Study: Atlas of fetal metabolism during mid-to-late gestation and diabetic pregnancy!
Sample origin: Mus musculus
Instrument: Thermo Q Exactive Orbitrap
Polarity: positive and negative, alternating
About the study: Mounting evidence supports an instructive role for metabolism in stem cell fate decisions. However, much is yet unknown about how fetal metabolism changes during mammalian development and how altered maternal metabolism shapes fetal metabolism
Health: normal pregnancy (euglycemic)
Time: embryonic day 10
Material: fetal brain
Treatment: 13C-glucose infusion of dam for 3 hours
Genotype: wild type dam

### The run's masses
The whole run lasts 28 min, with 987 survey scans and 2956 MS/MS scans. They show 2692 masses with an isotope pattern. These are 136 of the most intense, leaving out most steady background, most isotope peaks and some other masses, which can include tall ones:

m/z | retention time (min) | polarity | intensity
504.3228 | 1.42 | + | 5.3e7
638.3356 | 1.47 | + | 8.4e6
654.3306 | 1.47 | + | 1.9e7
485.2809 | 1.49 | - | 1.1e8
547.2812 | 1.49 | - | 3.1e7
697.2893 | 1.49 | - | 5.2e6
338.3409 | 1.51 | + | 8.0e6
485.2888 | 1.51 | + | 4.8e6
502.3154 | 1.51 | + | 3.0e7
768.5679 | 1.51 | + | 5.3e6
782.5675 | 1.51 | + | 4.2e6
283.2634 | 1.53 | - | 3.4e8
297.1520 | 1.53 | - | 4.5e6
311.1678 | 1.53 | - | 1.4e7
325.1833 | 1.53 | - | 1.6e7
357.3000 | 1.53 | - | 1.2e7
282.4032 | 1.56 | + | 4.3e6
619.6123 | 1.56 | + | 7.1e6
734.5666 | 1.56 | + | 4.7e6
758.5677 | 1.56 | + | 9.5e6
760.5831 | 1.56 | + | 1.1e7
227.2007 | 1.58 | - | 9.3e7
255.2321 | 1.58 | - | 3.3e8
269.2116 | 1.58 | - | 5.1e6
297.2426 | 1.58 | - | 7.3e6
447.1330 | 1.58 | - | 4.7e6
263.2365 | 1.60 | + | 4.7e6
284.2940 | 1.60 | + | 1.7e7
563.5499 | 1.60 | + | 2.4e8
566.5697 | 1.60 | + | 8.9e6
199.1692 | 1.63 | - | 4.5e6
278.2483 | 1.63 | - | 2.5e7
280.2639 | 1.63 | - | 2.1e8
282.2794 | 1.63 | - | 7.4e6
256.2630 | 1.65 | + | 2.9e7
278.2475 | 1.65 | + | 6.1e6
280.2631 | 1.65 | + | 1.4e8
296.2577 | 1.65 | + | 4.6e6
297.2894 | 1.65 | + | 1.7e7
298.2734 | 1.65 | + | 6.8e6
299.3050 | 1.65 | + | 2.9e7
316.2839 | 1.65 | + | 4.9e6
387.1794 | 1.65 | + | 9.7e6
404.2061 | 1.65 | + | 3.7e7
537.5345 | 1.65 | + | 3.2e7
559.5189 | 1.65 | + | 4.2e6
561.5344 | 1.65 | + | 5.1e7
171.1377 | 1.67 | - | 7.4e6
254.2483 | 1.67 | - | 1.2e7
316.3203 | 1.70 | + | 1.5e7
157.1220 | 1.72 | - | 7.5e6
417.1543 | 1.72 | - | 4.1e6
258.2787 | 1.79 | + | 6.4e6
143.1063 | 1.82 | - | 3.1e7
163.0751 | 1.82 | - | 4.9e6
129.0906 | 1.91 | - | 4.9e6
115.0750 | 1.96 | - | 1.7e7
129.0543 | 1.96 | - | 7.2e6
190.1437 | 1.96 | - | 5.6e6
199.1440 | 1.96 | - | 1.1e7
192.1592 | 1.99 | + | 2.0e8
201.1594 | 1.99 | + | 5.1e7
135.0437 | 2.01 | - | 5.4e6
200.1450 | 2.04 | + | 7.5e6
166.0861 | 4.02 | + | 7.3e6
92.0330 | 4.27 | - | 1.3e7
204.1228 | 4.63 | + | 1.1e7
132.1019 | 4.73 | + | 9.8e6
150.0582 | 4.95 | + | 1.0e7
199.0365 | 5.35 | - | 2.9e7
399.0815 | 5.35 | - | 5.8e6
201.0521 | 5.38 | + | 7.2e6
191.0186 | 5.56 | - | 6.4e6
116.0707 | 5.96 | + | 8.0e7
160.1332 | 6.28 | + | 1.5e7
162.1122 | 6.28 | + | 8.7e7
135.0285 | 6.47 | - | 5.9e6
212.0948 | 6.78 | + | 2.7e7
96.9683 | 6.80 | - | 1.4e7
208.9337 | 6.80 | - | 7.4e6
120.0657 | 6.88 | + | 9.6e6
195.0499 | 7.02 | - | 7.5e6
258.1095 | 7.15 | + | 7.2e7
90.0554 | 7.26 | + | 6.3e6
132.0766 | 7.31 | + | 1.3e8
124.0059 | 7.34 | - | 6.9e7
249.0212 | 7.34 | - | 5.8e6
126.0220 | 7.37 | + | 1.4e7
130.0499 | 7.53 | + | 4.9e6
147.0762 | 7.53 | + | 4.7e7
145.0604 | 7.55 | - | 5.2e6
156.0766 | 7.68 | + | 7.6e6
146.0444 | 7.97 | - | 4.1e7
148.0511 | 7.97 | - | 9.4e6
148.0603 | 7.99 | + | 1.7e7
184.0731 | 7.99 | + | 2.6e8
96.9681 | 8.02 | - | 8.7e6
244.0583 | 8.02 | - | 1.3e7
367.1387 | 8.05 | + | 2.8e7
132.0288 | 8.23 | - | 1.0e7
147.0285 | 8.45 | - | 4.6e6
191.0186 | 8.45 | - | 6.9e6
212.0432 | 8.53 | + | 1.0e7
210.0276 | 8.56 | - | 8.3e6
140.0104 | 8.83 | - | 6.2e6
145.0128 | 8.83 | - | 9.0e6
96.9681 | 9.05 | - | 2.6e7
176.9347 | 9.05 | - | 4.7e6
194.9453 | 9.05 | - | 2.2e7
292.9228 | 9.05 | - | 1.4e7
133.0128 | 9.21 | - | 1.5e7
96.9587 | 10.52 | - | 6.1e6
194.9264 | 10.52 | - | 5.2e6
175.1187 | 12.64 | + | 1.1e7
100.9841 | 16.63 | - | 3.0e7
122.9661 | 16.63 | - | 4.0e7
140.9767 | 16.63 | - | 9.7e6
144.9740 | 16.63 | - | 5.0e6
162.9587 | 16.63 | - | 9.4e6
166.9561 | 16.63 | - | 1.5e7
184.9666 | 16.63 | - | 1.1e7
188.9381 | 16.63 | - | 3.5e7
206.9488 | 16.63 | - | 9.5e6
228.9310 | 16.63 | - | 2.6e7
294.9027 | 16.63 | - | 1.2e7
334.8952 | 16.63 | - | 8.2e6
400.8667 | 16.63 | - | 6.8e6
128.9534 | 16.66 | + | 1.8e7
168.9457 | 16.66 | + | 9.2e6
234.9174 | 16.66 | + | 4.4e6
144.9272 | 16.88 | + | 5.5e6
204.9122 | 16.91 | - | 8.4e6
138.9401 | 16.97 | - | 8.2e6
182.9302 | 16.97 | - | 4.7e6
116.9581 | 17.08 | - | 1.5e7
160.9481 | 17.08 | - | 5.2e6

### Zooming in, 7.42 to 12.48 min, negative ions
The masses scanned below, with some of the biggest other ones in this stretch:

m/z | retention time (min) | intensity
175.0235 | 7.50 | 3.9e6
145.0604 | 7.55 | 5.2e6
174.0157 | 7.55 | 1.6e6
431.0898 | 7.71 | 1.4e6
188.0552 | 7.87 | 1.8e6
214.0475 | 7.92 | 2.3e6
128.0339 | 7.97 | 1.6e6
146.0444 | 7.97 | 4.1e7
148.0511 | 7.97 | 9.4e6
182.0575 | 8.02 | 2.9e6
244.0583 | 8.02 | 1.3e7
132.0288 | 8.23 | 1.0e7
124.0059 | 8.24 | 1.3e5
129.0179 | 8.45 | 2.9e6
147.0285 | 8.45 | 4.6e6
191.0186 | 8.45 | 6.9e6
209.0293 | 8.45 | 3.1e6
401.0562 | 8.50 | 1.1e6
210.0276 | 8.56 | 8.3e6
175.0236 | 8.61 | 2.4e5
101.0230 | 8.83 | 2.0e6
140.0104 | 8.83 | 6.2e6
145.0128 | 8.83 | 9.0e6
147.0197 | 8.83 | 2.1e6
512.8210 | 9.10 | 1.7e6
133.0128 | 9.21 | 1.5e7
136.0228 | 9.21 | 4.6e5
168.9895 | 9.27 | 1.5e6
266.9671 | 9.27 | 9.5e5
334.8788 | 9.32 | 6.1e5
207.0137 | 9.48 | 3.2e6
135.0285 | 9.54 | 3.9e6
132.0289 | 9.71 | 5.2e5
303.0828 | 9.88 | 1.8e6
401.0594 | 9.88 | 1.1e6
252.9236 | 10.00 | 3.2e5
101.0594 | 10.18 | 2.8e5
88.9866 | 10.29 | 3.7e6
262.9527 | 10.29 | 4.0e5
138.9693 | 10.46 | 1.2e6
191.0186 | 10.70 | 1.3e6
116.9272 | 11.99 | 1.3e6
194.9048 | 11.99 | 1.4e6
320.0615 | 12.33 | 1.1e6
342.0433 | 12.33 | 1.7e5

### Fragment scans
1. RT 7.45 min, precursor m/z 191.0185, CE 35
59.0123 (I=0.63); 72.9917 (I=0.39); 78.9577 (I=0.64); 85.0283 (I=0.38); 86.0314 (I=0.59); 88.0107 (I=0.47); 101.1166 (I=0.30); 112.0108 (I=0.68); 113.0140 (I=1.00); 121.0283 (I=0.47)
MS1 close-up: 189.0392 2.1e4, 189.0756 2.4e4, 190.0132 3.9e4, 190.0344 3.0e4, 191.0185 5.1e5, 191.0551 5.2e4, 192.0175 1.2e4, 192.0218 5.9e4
Ion formula C6H7O7-; adduct and structure open. Much of the strong signal is not assigned to this ion.

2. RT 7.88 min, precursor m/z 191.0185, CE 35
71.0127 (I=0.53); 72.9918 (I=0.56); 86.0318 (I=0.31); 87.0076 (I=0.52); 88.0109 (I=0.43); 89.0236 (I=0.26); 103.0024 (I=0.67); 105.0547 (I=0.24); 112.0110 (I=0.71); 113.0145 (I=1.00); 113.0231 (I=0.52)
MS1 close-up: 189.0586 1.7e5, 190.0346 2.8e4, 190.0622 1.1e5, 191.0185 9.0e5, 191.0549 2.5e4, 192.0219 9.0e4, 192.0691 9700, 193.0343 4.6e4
Ion formula probably C6H7O7-.

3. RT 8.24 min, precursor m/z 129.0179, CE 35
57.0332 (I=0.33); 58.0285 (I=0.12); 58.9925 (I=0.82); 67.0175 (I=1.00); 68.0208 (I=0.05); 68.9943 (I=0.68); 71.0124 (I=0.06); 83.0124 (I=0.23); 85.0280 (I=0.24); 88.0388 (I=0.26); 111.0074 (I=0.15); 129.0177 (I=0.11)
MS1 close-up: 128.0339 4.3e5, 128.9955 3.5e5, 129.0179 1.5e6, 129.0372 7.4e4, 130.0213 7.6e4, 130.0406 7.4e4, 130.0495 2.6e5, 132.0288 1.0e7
Neutral losses: H2O to 111.0074, CO2 to 85.0280, CH2O2 to 83.0124.

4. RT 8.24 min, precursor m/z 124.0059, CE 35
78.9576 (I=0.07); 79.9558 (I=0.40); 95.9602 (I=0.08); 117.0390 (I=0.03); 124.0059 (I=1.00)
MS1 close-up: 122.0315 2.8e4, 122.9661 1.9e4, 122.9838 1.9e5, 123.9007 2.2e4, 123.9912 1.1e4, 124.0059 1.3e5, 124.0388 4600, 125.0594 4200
Reads as inorganic or metal-containing ion. (p = 0.80)

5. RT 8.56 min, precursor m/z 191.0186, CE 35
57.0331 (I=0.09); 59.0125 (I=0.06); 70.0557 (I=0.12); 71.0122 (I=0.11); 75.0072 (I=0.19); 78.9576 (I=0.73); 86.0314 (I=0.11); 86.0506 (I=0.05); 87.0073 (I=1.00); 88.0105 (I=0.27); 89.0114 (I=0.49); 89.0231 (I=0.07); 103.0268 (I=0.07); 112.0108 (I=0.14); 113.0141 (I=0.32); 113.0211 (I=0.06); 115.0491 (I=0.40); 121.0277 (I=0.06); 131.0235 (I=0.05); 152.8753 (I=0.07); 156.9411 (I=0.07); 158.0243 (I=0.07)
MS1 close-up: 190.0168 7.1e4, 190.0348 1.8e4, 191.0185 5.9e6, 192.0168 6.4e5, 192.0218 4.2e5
C6H7O7-; most likely C6H8O7 as [M-H]-. No structure assigned. Much of the strong signal is not assigned to this ion.

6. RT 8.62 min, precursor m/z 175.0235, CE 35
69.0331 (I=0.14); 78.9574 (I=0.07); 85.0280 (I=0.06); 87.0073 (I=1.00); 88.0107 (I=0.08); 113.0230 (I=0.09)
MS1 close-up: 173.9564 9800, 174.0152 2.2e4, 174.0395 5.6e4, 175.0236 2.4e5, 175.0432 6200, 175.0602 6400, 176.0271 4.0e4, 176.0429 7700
Ion formula C6H7O6-; adduct and structure open.

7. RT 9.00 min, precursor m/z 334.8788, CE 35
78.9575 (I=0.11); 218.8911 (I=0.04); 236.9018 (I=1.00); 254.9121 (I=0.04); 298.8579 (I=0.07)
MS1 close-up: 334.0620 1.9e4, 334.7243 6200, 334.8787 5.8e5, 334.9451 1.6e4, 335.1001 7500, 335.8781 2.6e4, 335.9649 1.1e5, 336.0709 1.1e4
Reads as inorganic or metal-containing ion. (p = 0.80)

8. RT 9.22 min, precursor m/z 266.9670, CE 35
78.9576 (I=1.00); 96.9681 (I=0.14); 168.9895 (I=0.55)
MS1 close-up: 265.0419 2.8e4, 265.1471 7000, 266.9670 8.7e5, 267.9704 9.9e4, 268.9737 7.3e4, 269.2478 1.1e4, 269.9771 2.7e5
Reads as inorganic or metal-containing ion. (p = 0.80)

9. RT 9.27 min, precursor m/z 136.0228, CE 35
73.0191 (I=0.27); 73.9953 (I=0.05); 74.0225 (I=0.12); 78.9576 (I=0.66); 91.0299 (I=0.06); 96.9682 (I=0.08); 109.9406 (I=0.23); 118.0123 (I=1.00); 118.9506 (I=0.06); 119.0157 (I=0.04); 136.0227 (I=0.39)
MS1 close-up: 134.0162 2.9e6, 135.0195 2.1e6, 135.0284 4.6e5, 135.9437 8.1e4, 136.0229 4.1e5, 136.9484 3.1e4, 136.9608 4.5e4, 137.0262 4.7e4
Neutral losses: H2O to 118.0123.

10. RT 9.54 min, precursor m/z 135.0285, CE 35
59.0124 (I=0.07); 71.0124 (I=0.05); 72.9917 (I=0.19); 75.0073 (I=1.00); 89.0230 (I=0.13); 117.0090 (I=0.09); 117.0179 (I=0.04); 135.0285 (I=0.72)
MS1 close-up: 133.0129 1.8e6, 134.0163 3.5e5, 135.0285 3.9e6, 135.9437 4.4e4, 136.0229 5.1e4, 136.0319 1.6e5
Neutral losses: CH2O2 to 89.0230, C2H4O2 to 75.0073.

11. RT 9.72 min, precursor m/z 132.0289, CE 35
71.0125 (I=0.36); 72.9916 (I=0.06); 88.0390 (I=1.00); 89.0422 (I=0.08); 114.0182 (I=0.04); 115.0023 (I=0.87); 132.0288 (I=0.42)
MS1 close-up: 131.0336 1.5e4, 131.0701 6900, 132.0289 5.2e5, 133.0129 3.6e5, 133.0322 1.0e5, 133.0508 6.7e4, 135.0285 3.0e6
Neutral losses: NH3 to 115.0023, CO2 to 88.0390.

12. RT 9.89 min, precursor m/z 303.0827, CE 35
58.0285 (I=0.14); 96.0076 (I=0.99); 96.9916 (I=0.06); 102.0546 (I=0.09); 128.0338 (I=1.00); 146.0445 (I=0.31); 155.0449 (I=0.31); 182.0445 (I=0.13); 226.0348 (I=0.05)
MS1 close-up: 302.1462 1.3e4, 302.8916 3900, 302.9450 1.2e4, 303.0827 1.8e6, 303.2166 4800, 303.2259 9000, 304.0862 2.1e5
Neutral formula C11H16N2O8 ([M-H]-); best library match spaglumic acid, SMILES CC(=O)NC(CC(=O)O)C(=O)NC(CCC(=O)O)C(=O)O.
Assigned peaks: 226.0348: C9H8NO6- (loss of C2H7NO2)

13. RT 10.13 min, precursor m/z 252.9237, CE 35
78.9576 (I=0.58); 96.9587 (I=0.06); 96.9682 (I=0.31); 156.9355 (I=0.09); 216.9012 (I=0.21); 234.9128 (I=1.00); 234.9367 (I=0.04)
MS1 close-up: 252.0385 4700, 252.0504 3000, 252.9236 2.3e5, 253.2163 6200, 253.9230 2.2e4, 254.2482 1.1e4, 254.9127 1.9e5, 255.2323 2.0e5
Reads as inorganic or metal-containing ion. (p = 0.80)

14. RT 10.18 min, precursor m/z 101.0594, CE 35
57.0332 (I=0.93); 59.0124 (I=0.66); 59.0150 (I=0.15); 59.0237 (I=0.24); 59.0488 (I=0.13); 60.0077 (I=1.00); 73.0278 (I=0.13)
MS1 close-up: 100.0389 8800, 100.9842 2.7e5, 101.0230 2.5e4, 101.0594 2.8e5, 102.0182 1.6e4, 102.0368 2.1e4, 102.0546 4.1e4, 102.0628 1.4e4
Neutral losses: C3H6 to 59.0124. The spectrum may be mixed.

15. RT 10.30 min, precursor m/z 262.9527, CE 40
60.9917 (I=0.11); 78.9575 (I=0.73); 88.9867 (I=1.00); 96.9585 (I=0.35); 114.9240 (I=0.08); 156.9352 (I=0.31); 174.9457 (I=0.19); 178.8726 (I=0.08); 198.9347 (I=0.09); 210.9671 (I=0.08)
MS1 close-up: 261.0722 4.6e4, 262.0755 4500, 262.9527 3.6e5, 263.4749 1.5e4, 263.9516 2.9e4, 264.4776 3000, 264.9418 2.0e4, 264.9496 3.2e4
Reads as inorganic or metal-containing ion. (p = 0.80)

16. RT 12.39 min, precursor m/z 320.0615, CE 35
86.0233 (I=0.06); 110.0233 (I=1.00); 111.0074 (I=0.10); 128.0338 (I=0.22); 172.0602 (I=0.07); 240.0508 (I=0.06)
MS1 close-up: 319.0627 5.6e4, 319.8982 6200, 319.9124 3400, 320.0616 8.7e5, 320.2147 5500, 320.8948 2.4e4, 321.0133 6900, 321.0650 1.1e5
C11H14NO10-; most likely C11H15NO10 as [M-H]-. No structure assigned. (p = 1.00).
Candidates for C11H15NO10 [M-H]-, with the chance of each: 47% O=C(O)CCC(NC(=O)CC(O)(CC(=O)O)C(=O)O)C(=O)O; 30% O=C(O)CCC(NC(=O)C(O)(CC(=O)O)CC(=O)O)C(=O)O; 23% not listed
Assigned peaks: 240.0508: C10H10NO6- (loss of CH4O4)

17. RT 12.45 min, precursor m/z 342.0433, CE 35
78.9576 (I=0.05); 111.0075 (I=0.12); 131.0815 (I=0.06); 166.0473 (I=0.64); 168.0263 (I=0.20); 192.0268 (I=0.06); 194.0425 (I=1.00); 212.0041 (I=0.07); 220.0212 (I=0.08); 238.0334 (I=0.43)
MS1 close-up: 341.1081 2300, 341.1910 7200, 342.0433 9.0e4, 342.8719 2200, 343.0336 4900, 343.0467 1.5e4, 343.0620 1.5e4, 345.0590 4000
Appears at about the same time as scan 16, and together they fit one molecule, C11H15NO10, as [M-H]- there and [M+Na-2H]- here. That would make the ion C11H13NNaO10-.
Assigned peaks: 111.0075: C3H4NaO3-; 238.0334: C8H9NNaO6- (loss of C3H4O4)

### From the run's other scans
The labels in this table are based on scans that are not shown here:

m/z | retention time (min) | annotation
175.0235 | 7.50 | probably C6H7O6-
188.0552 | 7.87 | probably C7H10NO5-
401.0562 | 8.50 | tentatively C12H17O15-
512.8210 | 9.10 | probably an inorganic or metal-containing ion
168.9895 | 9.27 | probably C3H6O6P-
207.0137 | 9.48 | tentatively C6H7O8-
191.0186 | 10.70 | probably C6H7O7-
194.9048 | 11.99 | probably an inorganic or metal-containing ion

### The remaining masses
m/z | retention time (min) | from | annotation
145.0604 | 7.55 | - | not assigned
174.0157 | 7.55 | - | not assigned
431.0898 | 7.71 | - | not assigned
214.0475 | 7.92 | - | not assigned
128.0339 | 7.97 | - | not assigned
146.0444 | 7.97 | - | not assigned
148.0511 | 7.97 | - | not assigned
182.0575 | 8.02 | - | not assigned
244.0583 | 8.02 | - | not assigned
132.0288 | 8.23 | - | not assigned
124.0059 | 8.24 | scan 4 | probably an inorganic or metal-containing ion
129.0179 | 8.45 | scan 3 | not assigned
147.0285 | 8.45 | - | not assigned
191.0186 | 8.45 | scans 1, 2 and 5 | probably C6H8O7 [M-H]- (the spectrum may be mixed)
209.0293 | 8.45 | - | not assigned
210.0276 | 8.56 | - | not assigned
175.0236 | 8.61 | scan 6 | probably C6H7O6-
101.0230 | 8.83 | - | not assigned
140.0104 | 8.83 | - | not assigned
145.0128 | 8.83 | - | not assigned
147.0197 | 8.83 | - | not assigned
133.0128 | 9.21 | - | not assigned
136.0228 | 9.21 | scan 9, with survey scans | probably an isotope peak of 135.0195
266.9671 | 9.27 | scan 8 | probably an inorganic or metal-containing ion
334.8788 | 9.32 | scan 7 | probably an inorganic or metal-containing ion
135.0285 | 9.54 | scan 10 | not assigned
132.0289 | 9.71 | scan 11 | not assigned
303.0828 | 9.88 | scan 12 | putatively spaglumic acid, C11H16N2O8 [M-H]-
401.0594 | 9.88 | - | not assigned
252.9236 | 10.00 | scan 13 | probably an inorganic or metal-containing ion
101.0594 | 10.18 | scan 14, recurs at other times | not assigned (perhaps background, or a peak's tail)
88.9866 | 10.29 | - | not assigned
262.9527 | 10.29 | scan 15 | probably an inorganic or metal-containing ion
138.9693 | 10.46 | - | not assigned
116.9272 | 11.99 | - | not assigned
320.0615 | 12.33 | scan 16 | probably C11H15NO10 [M-H]-
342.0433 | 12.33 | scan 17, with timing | probably [M+Na-2H]- of the molecule that gives 320.0615 (C11H15NO10)

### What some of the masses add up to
- At 12.33 min, 2 masses probably come from one molecule, C11H15NO10: 320.0615 [M-H]- and 342.0433 [M+Na-2H]-.